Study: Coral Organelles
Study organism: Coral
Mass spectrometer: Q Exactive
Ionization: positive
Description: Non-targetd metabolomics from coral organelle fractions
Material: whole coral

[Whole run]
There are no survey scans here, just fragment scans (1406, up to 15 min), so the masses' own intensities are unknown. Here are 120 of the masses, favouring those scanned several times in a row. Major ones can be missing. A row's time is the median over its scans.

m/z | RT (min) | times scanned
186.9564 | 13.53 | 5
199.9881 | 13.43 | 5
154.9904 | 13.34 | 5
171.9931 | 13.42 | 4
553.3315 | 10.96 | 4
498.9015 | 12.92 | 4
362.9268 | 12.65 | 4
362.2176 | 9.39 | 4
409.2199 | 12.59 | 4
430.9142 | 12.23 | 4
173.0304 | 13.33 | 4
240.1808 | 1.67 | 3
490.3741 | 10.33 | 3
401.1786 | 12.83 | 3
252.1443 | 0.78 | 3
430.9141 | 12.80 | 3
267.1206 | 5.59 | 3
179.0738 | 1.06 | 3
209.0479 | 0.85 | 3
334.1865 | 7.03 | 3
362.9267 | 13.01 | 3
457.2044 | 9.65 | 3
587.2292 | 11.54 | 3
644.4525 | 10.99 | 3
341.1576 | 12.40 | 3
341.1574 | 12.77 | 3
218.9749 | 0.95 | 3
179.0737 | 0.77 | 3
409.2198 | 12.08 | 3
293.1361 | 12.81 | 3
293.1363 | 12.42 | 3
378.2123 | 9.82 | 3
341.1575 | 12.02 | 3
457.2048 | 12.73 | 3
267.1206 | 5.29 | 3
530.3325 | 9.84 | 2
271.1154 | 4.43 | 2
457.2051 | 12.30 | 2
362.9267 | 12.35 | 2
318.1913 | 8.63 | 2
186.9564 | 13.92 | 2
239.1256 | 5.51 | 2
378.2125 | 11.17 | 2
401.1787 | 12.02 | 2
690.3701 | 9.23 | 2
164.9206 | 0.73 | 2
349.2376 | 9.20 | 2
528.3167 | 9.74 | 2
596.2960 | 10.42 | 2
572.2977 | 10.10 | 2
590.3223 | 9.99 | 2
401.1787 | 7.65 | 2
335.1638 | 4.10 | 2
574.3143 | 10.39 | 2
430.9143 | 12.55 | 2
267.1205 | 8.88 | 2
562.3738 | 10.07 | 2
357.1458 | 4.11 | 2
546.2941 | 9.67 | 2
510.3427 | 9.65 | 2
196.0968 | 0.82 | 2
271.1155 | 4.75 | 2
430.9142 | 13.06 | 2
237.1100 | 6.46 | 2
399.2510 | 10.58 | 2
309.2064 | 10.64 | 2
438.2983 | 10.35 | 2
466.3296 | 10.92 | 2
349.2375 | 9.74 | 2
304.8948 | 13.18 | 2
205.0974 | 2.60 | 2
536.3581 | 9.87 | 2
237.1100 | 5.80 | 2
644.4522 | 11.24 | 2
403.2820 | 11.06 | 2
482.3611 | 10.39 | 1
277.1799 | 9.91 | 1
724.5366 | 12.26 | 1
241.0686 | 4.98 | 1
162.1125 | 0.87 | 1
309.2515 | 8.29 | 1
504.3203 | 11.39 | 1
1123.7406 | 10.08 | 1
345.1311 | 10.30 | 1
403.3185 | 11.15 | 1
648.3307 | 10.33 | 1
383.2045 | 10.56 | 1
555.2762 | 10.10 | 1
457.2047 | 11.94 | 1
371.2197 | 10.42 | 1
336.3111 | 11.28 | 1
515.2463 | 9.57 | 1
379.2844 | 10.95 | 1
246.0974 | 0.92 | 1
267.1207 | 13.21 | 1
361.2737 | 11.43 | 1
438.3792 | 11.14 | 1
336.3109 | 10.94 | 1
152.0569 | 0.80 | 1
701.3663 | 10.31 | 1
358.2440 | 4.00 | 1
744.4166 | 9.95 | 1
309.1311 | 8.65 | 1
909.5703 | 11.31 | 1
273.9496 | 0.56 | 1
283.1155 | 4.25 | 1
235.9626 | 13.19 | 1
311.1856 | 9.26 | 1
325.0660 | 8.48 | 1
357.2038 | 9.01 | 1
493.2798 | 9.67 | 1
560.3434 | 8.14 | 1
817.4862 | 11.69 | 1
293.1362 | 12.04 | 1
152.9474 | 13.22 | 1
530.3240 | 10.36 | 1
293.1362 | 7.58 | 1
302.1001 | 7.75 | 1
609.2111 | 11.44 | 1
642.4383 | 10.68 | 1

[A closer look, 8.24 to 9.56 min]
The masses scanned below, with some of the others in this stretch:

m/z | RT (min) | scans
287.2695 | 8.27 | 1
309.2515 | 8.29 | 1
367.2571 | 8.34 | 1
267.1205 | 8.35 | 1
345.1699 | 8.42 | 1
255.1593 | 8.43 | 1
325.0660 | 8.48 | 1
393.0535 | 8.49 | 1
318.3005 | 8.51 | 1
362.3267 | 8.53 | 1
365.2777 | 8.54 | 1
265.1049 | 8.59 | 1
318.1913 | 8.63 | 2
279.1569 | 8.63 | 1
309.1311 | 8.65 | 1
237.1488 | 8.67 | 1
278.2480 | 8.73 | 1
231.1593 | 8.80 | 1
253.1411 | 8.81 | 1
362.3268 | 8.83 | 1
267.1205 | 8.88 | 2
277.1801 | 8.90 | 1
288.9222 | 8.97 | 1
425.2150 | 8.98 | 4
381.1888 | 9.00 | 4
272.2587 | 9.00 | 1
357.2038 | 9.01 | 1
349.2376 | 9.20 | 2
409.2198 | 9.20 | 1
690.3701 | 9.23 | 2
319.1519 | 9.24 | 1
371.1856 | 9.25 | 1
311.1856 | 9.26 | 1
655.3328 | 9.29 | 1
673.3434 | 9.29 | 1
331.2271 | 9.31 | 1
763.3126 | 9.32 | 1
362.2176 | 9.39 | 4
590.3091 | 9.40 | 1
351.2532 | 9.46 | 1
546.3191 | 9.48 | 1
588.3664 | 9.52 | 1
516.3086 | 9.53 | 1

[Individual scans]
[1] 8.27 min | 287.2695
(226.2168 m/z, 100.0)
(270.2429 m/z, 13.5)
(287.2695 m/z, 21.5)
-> Likely formula C16H34N2O2 ([M+H]+, ion C16H35N2O2+).
Peaks:
- 226.2168 C14H28NO+ (C2H7NO lost)
- 270.2429 C16H32NO2+ (NH3 lost)
- 287.2695 C16H35N2O2+ (precursor)
Chance of each structure for C16H34N2O2 [M+H]+:
- N-[2-(2-hydroxyethylamino)ethyl]dodecanamide, CCCCCCCCCCCC(=O)NCCNCCO: 23%
- other: 77%

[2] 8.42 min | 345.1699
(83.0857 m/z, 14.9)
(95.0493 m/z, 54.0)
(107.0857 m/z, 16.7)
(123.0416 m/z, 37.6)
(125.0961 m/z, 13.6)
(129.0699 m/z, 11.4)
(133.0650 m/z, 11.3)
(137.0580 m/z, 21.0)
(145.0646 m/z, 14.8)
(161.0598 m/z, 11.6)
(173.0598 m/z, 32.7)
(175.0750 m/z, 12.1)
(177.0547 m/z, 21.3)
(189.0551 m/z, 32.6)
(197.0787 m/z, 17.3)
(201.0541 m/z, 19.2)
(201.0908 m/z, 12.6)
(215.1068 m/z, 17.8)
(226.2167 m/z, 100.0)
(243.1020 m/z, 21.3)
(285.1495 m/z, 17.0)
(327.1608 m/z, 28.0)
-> Composition C20H25O5+; not identified further.
Peaks:
- 83.0857 C6H11+
- 95.0493 C6H7O+
- 107.0857 C8H11+
- 125.0961 C8H13O+
- 129.0699 C10H9+
- 133.0650 C9H9O+
- 145.0646 C10H9O+
- 161.0598 C10H9O2+
- 173.0598 C11H9O2+
- 175.0750 C11H11O2+
- 177.0547 C10H9O3+
- 189.0551 C11H9O3+
- 201.0541 C12H9O3+
- 201.0908 C13H13O2+
- 215.1068 C14H15O2+
- 243.1020 C15H15O3+
- 285.1495 C18H21O3+ (C2H4O2 lost)

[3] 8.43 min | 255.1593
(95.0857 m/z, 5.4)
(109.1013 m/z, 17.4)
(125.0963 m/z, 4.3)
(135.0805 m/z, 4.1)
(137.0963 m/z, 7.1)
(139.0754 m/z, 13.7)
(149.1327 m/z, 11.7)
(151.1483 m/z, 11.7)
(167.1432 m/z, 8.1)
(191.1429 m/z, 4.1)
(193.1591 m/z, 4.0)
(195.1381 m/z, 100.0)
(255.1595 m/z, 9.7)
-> Composition C14H23O4+; not identified further.
Peaks:
- 95.0857 C7H11+
- 109.1013 C8H13+
- 125.0963 C8H13O+
- 135.0805 C9H11O+
- 137.0963 C9H13O+
- 139.0754 C8H11O2+
- 149.1327 C11H17+
- 151.1483 C11H19+
- 167.1432 C11H19O+ (C3H4O3 lost)
- 191.1429 C13H19O+ (CH2O2 + H2O lost)
- 193.1591 C13H21O+ (CH2O3 lost)
- 195.1381 C12H19O2+ (C2H4O2 lost)
- 255.1595 C14H23O4+ (precursor)

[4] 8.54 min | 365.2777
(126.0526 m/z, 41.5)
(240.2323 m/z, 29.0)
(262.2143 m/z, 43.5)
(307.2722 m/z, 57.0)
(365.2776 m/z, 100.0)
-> Lauramidopropyl betaine, CCCCCCCCCCCC(=O)NCCC[N+](C)(C)CC(=O)[O-] or a close isomer (C19H38N2O3, [M+Na]+).
Peaks:
- 126.0526 C4H9NNaO2+
- 240.2323 C15H30NO+
- 262.2143 C15H29NNaO+
- 307.2722 C17H36N2NaO+ (C2H2O2 lost)
- 365.2776 C19H38N2NaO3+ (precursor)

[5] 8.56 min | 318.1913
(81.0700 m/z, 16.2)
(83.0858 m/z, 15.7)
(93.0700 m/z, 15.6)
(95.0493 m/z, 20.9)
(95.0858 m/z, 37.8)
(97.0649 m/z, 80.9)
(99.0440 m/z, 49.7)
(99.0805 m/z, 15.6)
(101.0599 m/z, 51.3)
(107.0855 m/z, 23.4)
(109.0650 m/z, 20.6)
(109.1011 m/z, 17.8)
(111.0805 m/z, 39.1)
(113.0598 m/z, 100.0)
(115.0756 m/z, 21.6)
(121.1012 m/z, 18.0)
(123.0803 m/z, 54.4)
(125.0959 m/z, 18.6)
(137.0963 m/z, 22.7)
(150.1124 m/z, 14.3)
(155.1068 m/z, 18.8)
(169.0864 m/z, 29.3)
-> Composition C15H28NO6+; not identified further.
Peaks:
- 81.0700 C6H9+
- 83.0858 C6H11+
- 93.0700 C7H9+
- 95.0493 C6H7O+
- 95.0858 C7H11+
- 97.0649 C6H9O+
- 99.0440 C5H7O2+
- 99.0805 C6H11O+
- 101.0599 C5H9O2+
- 107.0855 C8H11+
- 109.0650 C7H9O+
- 109.1011 C8H13+
- 111.0805 C7H11O+
- 113.0598 C6H9O2+
- 115.0756 C6H11O2+
- 121.1012 C9H13+
- 125.0959 C8H13O+
- 137.0963 C9H13O+
- 150.1124 C6H16NO3+
- 155.1068 C9H15O2+
- 169.0864 C9H13O3+

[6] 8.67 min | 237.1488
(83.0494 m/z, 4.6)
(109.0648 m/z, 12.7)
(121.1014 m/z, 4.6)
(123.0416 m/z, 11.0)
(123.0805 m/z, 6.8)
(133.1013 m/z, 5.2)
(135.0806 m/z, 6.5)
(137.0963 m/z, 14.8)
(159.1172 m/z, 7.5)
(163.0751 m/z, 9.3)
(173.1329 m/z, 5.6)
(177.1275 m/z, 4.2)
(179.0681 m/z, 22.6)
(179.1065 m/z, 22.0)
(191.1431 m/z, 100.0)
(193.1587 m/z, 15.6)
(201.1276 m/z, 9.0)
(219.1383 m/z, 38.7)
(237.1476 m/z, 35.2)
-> Composition C14H21O3+; not identified further.
Peaks:
- 83.0494 C5H7O+
- 109.0648 C7H9O+
- 121.1014 C9H13+
- 133.1013 C10H13+
- 135.0806 C9H11O+
- 137.0963 C9H13O+
- 159.1172 C12H15+ (C2H6O3 lost)
- 163.0751 C10H11O2+ (C4H10O lost)
- 173.1329 C13H17+ (CH2O2 + H2O lost)
- 177.1275 C12H17O+ (C2H4O2 lost)
- 179.1065 C11H15O2+ (C3H6O lost)
- 191.1431 C13H19O+ (CH2O2 lost)
- 193.1587 C13H21O+ (CO2 lost)
- 201.1276 C14H17O+ (2 H2O lost)
- 219.1383 C14H19O2+ (H2O lost)
- 237.1476 C14H21O3+ (precursor)

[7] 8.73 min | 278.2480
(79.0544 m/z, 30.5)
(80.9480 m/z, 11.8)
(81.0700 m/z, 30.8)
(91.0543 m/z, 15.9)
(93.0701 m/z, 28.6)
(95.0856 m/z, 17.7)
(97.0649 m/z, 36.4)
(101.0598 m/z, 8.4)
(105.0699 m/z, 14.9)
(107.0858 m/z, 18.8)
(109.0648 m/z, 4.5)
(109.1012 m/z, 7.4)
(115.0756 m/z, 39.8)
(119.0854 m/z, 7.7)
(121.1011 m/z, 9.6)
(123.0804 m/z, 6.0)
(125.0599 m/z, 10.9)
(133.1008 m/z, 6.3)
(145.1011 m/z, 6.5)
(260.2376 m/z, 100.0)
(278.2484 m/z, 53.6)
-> Best ion formula, uncertain: C18H32NO+. The call may need more than this one scan.
Peaks:
- 79.0544 C6H7+
- 81.0700 C6H9+
- 91.0543 C7H7+
- 93.0701 C7H9+
- 95.0856 C7H11+
- 97.0649 C6H9O+
- 105.0699 C8H9+
- 107.0858 C8H11+
- 109.0648 C7H9O+
- 109.1012 C8H13+
- 119.0854 C9H11+
- 121.1011 C9H13+
- 133.1008 C10H13+
- 145.1011 C11H13+
- 260.2376 C18H30N+ (H2O lost)
- 278.2484 C18H32NO+ (precursor)

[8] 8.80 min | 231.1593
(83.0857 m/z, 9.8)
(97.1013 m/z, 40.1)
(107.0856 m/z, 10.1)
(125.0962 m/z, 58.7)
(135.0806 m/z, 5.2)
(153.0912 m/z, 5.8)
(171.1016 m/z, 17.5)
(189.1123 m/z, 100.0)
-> Likely formula C12H22O4 ([M+H]+, ion C12H23O4+). Likely class: Fatty Acyls.
Peaks:
- 83.0857 C6H11+
- 97.1013 C7H13+
- 107.0856 C8H11+
- 125.0962 C8H13O+
- 135.0806 C9H11O+
- 153.0912 C9H13O2+
- 171.1016 C9H15O3+ (C3H8O lost)
- 189.1123 C9H17O4+ (C3H6 lost)
Chance of each structure for C12H22O4 [M+H]+:
- 9-oxo-9-propan-2-yloxynonanoic acid, CC(C)OC(=O)CCCCCCCC(=O)O (in silico): 6%
- 9-oxo-9-propoxynonanoic acid, CCCOC(=O)CCCCCCCC(=O)O (in silico): 5%
- other: 89%

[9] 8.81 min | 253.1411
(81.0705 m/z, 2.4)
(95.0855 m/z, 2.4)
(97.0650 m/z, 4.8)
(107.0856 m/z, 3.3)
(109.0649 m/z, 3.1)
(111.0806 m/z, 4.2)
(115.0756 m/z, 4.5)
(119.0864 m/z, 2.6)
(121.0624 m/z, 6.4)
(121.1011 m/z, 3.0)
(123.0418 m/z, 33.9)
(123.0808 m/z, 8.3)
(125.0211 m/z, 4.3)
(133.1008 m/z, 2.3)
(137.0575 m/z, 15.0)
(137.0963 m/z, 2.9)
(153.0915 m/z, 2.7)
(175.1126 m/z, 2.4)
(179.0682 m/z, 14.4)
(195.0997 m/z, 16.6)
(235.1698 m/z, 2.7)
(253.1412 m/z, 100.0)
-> Elutes with scan 8, and the two masses fit one molecule, C12H22O4, as [M+H]+ there and [M+Na]+ here. So this ion is probably C12H22NaO4+.
Peaks:
- 81.0705 C6H9+
- 95.0855 C7H11+
- 97.0650 C6H9O+
- 107.0856 C8H11+
- 109.0649 C7H9O+
- 111.0806 C7H11O+
- 115.0756 C6H11O2+
- 119.0864 C9H11+
- 121.0624 C6H10NaO+
- 121.1011 C9H13+
- 125.0211 C4H6NaO3+
- 133.1008 C10H13+
- 137.0575 C6H10NaO2+
- 137.0963 C9H13O+
- 153.0915 C9H13O2+
- 175.1126 C12H15O+
- 179.0682 C8H12NaO3+ (C4H10O lost)
- 195.0997 C9H16NaO3+ (C3H6O lost)
- 253.1412 C12H22NaO4+ (precursor)

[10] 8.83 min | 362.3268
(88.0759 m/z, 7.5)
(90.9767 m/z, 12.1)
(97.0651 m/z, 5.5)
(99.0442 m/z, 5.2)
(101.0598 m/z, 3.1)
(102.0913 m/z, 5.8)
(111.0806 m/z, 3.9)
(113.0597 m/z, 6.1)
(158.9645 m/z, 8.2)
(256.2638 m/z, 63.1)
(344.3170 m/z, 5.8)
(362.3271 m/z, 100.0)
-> Best ion formula, uncertain: C20H44NO4+.
Peaks:
- 88.0759 C4H10NO+
- 97.0651 C6H9O+
- 99.0442 C5H7O2+
- 101.0598 C5H9O2+
- 102.0913 C5H12NO+
- 111.0806 C7H11O+
- 113.0597 C6H9O2+
- 256.2638 C16H34NO+
- 344.3170 C20H42NO3+ (H2O lost)
- 362.3271 C20H44NO4+ (precursor)

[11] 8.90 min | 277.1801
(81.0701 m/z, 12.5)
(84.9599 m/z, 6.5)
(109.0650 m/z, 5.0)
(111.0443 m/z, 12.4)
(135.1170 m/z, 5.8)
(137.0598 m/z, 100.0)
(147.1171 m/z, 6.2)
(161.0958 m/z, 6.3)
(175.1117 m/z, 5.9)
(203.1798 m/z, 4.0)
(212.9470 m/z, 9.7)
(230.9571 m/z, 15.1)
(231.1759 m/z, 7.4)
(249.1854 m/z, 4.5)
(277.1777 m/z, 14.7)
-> Composition C17H25O3+; not identified further.
Peaks:
- 81.0701 C6H9+
- 109.0650 C7H9O+
- 111.0443 C6H7O2+
- 135.1170 C10H15+
- 137.0598 C8H9O2+
- 147.1171 C11H15+
- 161.0958 C11H13O+
- 175.1117 C12H15O+
- 203.1798 C15H23+ (C2H2O3 lost)
- 249.1854 C16H25O2+ (CO lost)
- 277.1777 C17H25O3+ (precursor)

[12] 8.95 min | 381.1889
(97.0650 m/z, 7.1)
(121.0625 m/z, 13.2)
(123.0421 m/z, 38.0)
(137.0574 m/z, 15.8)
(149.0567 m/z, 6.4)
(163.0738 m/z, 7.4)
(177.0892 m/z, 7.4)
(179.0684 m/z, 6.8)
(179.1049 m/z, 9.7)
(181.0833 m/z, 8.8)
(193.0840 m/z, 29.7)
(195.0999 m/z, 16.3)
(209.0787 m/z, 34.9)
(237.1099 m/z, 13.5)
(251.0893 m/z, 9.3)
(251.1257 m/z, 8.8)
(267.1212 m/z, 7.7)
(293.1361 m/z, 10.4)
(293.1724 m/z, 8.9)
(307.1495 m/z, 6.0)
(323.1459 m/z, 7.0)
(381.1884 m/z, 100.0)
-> Likely formula C18H30O7 ([M+Na]+, ion C18H30NaO7+).
Peaks:
- 97.0650 C6H9O+
- 121.0625 C6H10NaO+
- 137.0574 C6H10NaO2+
- 149.0567 C7H10NaO2+
- 163.0738 C8H12NaO2+
- 177.0892 C9H14NaO2+
- 179.0684 C8H12NaO3+
- 179.1049 C9H16NaO2+
- 181.0833 C8H14NaO3+
- 193.0840 C9H14NaO3+
- 195.0999 C9H16NaO3+
- 209.0787 C9H14NaO4+
- 237.1099 C11H18NaO4+
- 251.0893 C11H16NaO5+
- 251.1257 C12H20NaO4+
- 267.1212 C12H20NaO5+
- 293.1361 C14H22NaO5+ (C4H8O2 lost)
- 293.1724 C15H26NaO4+ (C3H4O3 lost)
- 323.1459 C15H24NaO6+ (C3H6O lost)
- 381.1884 C18H30NaO7+ (precursor)

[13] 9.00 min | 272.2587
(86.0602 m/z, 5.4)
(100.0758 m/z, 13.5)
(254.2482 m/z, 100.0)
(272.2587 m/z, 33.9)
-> Likely formula C16H33NO2 ([M+H]+, ion C16H34NO2+).
Peaks:
- 86.0602 C4H8NO+
- 100.0758 C5H10NO+
- 254.2482 C16H32NO+ (H2O lost)
- 272.2587 C16H34NO2+ (precursor)
Chance of each structure for C16H33NO2 [M+H]+:
- CCCCCCCCCCCCN1CCOC(O)C1 (in silico): 11%
- other: 89%

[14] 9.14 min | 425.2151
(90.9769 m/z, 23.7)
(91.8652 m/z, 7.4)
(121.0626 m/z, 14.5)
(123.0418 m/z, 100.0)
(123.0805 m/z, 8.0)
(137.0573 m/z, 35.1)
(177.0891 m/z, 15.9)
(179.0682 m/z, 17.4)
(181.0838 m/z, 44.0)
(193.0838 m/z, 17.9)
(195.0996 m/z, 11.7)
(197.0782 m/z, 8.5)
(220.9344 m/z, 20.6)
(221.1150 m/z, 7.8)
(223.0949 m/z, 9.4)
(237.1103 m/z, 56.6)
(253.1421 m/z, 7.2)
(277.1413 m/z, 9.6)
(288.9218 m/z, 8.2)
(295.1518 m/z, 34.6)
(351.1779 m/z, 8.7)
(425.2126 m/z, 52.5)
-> Likely formula C20H34O8 ([M+Na]+, ion C20H34NaO8+).
Peaks:
- 121.0626 C6H10NaO+
- 137.0573 C6H10NaO2+
- 177.0891 C9H14NaO2+
- 179.0682 C8H12NaO3+
- 181.0838 C8H14NaO3+
- 193.0838 C9H14NaO3+
- 195.0996 C9H16NaO3+
- 197.0782 C8H14NaO4+
- 221.1150 C11H18NaO3+
- 223.0949 C10H16NaO4+
- 237.1103 C11H18NaO4+
- 253.1421 C12H22NaO4+
- 277.1413 C14H22NaO4+
- 295.1518 C14H24NaO5+
- 351.1779 C17H28NaO6+ (C3H6O2 lost)
- 425.2126 C20H34NaO8+ (precursor)

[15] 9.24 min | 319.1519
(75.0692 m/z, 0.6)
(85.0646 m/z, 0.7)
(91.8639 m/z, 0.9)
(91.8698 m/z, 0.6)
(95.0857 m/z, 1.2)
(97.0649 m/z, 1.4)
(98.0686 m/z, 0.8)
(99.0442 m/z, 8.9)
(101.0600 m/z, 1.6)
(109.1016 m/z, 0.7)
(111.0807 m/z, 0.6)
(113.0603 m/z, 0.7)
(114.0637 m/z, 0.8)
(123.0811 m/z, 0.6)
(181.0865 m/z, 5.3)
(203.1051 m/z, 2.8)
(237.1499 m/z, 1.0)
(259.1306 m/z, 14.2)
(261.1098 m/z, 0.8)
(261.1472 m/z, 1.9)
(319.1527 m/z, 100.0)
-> Likely formula C16H24O5 ([M+Na]+, ion C16H24NaO5+).
Peaks:
- 85.0646 C5H9O+
- 95.0857 C7H11+
- 97.0649 C6H9O+
- 99.0442 C5H7O2+
- 101.0600 C5H9O2+
- 109.1016 C8H13+
- 111.0807 C7H11O+
- 113.0603 C6H9O2+
- 181.0865 C10H13O3+
- 203.1051 C11H16NaO2+
- 259.1306 C14H20NaO3+ (C2H4O2 lost)
- 261.1098 C13H18NaO4+ (C3H6O lost)
- 261.1472 C14H22NaO3+ (C2H2O2 lost)
- 319.1527 C16H24NaO5+ (precursor)

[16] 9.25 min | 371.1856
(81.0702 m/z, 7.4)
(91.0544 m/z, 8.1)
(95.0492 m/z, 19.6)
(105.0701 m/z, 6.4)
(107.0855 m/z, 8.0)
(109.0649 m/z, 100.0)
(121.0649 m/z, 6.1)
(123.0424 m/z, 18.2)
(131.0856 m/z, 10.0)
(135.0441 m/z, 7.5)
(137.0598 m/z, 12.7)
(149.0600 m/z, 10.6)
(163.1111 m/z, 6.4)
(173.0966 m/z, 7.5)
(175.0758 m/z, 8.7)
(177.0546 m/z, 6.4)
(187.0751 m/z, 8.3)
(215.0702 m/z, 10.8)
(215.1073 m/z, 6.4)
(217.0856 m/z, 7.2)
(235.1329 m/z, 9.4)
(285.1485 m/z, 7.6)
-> Composition C22H27O5+; not identified further.
Peaks:
- 81.0702 C6H9+
- 91.0544 C7H7+
- 95.0492 C6H7O+
- 105.0701 C8H9+
- 107.0855 C8H11+
- 109.0649 C7H9O+
- 121.0649 C8H9O+
- 131.0856 C10H11+
- 135.0441 C8H7O2+
- 137.0598 C8H9O2+
- 149.0600 C9H9O2+
- 163.1111 C11H15O+
- 173.0966 C12H13O+
- 175.0758 C11H11O2+
- 177.0546 C10H9O3+
- 187.0751 C12H11O2+
- 215.0702 C13H11O3+
- 215.1073 C14H15O2+
- 217.0856 C13H13O3+
- 235.1329 C14H19O3+
- 285.1485 C18H21O3+ (C4H6O2 lost)

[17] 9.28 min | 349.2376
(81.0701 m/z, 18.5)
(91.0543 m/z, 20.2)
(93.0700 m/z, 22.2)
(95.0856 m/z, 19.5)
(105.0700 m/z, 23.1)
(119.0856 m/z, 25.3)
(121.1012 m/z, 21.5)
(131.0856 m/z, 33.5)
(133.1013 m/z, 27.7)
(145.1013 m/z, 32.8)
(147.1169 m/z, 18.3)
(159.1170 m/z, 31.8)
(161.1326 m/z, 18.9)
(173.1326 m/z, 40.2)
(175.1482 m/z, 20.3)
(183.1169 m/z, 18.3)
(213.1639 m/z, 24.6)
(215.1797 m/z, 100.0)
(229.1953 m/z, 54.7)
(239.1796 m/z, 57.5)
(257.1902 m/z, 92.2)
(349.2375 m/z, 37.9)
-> Composition C21H33O4+; not identified further.
Peaks:
- 81.0701 C6H9+
- 91.0543 C7H7+
- 93.0700 C7H9+
- 95.0856 C7H11+
- 105.0700 C8H9+
- 119.0856 C9H11+
- 121.1012 C9H13+
- 131.0856 C10H11+
- 133.1013 C10H13+
- 145.1013 C11H13+
- 147.1169 C11H15+
- 159.1170 C12H15+
- 161.1326 C12H17+
- 173.1326 C13H17+
- 175.1482 C13H19+
- 183.1169 C14H15+
- 213.1639 C16H21+
- 215.1797 C16H23+
- 229.1953 C17H25+
- 239.1796 C18H23+
- 257.1902 C18H25O+ (C3H8O3 lost)
- 349.2375 C21H33O4+ (precursor)

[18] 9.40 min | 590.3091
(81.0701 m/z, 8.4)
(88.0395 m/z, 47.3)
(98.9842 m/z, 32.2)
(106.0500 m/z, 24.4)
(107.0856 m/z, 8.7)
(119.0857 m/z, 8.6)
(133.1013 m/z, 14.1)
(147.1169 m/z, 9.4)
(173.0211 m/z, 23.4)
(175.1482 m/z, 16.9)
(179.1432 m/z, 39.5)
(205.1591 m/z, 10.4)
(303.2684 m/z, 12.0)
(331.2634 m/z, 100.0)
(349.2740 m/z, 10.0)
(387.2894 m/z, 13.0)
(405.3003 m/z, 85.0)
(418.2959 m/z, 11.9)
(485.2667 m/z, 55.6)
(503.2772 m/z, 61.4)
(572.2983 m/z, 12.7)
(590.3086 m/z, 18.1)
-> Likely formula C28H48NO10P ([M+H]+, ion C28H49NO10P+). Likely class: Glycerophospholipids.
Peaks:
- 81.0701 C6H9+
- 88.0395 C3H6NO2+
- 98.9842 H4O4P+
- 106.0500 C3H8NO3+
- 107.0856 C8H11+
- 119.0857 C9H11+
- 133.1013 C10H13+
- 147.1169 C11H15+
- 173.0211 C3H10O6P+
- 175.1482 C13H19+
- 179.1432 C12H19O+
- 205.1591 C14H21O+
- 303.2684 C21H35O+
- 331.2634 C22H35O2+
- 349.2740 C22H37O3+
- 387.2894 C25H39O3+
- 405.3003 C25H41O4+
- 418.2959 C25H40NO4+
- 485.2667 C25H42O7P+
- 503.2772 C25H44O8P+ (C3H5NO2 lost)
- 572.2983 C28H47NO9P+ (H2O lost)
- 590.3086 C28H49NO10P+ (precursor)
Chance of each structure for C28H48NO10P [M+H]+:
- CCCCCc1oc(C=CCCCCCCCCC(=O)OCC(O)COP(=O)(O)OCC(N)C(=O)O)c(C)c1C (in silico): 18%
- other: 82%

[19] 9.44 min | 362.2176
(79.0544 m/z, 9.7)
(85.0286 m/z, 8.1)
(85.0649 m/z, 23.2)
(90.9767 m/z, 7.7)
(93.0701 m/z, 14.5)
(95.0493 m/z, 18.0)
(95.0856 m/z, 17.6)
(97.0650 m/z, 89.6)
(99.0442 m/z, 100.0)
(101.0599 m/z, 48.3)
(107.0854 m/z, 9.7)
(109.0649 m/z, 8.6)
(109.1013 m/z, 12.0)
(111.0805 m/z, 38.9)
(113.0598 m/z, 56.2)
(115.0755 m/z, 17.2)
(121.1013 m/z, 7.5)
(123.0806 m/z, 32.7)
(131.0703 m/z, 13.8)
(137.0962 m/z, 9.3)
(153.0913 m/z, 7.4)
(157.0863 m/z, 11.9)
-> Likely formula C17H28O7 ([M+NH4]+, ion C17H32NO7+).
Peaks:
- 79.0544 C6H7+
- 85.0286 C4H5O2+
- 85.0649 C5H9O+
- 93.0701 C7H9+
- 95.0493 C6H7O+
- 95.0856 C7H11+
- 97.0650 C6H9O+
- 99.0442 C5H7O2+
- 101.0599 C5H9O2+
- 107.0854 C8H11+
- 109.0649 C7H9O+
- 109.1013 C8H13+
- 111.0805 C7H11O+
- 113.0598 C6H9O2+
- 115.0755 C6H11O2+
- 121.1013 C9H13+
- 131.0703 C6H11O3+
- 137.0962 C9H13O+
- 153.0913 C9H13O2+
- 157.0863 C8H13O3+

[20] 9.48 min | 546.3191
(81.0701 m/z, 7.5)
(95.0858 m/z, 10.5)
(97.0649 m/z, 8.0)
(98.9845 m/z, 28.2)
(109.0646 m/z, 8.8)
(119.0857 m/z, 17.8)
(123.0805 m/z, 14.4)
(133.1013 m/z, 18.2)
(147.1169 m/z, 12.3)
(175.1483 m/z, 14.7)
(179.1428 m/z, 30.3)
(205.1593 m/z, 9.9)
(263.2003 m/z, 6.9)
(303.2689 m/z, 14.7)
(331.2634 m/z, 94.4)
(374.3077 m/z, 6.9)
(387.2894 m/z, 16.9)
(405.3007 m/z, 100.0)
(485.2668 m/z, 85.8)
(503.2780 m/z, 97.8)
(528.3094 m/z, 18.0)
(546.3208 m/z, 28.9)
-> Likely formula C27H48NO8P ([M+H]+, ion C27H49NO8P+).
Peaks:
- 81.0701 C6H9+
- 95.0858 C7H11+
- 97.0649 C6H9O+
- 98.9845 H4O4P+
- 109.0646 C7H9O+
- 119.0857 C9H11+
- 133.1013 C10H13+
- 147.1169 C11H15+
- 175.1483 C13H19+
- 179.1428 C12H19O+
- 205.1593 C14H21O+
- 263.2003 C17H27O2+
- 303.2689 C21H35O+
- 331.2634 C22H35O2+
- 387.2894 C25H39O3+
- 405.3007 C25H41O4+
- 485.2668 C25H42O7P+ (C2H7NO lost)
- 503.2780 C25H44O8P+ (C2H5N lost)
- 528.3094 C27H47NO7P+ (H2O lost)
- 546.3208 C27H49NO8P+ (precursor)
Chance of each structure for C27H48NO8P [M+H]+:
- CCCCCc1oc(C=CCCCCCCCCC(=O)OCC(O)COP(=O)(O)OCCN)c(C)c1C (in silico): 14%
- CCCCCc1oc(C=CCCCCCCCCC(=O)OC(CO)COP(=O)(O)OCCN)c(C)c1C (in silico): 3%
- other: 83%

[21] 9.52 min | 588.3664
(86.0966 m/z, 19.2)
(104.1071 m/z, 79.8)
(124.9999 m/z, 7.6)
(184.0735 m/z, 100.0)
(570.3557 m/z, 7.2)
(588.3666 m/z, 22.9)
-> Lipid PC 22:3 (C30H54NO8P, [M+H]+); chains and positions are not fixed.
Peaks:
- 86.0966 C5H12N+
- 104.1071 C5H14NO+
- 124.9999 C2H6O4P+
- 184.0735 C5H15NO4P+
- 570.3557 C30H53NO7P+ (H2O lost)
- 588.3666 C30H55NO8P+ (precursor)

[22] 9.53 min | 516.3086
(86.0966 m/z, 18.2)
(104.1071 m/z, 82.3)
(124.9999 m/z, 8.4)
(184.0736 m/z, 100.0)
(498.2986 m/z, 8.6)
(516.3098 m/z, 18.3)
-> Level 3: LPC 18:4 | C26H46NO7P | [M+H]+.
Peaks:
- 86.0966 C5H12N+
- 104.1071 C5H14NO+
- 124.9999 C2H6O4P+
- 184.0736 C5H15NO4P+
- 498.2986 C26H45NO6P+ (H2O lost)
- 516.3098 C26H47NO7P+ (precursor)

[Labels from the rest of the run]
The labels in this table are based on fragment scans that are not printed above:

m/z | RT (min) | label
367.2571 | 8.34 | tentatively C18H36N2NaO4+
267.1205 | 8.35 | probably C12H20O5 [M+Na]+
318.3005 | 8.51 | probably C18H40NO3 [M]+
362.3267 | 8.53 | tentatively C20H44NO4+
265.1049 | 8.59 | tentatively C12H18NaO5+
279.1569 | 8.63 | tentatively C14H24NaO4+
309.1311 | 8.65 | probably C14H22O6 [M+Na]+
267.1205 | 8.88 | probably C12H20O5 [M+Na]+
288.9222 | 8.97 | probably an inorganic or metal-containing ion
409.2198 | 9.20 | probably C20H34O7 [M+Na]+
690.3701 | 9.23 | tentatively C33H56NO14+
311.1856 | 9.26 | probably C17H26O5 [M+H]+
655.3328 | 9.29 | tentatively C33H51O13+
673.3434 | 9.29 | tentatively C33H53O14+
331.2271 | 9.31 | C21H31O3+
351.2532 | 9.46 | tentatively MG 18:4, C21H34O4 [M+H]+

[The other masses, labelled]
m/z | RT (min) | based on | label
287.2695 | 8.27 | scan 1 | probably C16H34N2O2 [M+H]+
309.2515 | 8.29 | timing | probably [M+Na]+ of the molecule that gives 287.2695 (C16H34N2O2)
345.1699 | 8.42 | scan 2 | C20H25O5+
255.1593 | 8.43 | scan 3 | C14H23O4+
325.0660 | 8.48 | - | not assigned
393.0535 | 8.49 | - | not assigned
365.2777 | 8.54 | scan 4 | Lauramidopropyl betaine or an isomer, C19H38N2O3 [M+Na]+, usually a lab contaminant
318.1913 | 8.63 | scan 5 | C15H28NO6+
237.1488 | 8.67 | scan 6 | C14H21O3+
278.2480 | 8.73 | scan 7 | tentatively C18H32NO+
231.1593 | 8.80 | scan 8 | probably C12H22O4 [M+H]+
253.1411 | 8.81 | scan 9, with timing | probably [M+Na]+ of the molecule that gives 231.1593 (C12H22O4)
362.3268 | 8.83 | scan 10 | tentatively C20H44NO4+
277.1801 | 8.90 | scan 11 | C17H25O3+
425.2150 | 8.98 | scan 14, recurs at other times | probably C20H34O8 [M+Na]+ (perhaps background, or a peak's tail)
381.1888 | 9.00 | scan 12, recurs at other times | probably C18H30O7 [M+Na]+ (perhaps background, or a peak's tail)
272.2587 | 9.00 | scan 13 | probably C16H33NO2 [M+H]+
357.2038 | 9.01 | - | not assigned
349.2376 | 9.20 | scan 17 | C21H33O4+
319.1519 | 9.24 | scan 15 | probably C16H24O5 [M+Na]+
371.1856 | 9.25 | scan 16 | C22H27O5+
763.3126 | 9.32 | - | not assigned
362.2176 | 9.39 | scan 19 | probably C17H28O7 [M+NH4]+
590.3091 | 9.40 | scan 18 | probably C28H48NO10P [M+H]+
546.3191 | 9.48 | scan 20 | probably C27H48NO8P [M+H]+
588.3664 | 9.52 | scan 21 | PC 22:3, C30H54NO8P [M+H]+
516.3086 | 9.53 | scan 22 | LPC 18:4, C26H46NO7P [M+H]+

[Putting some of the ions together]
- At 8.27 min, 2 masses probably come from one molecule, C16H34N2O2: 287.2695 [M+H]+ and 309.2515 [M+Na]+.
- At 8.80 min, 2 masses probably come from one molecule, C12H22O4: 231.1593 [M+H]+ and 253.1411 [M+Na]+.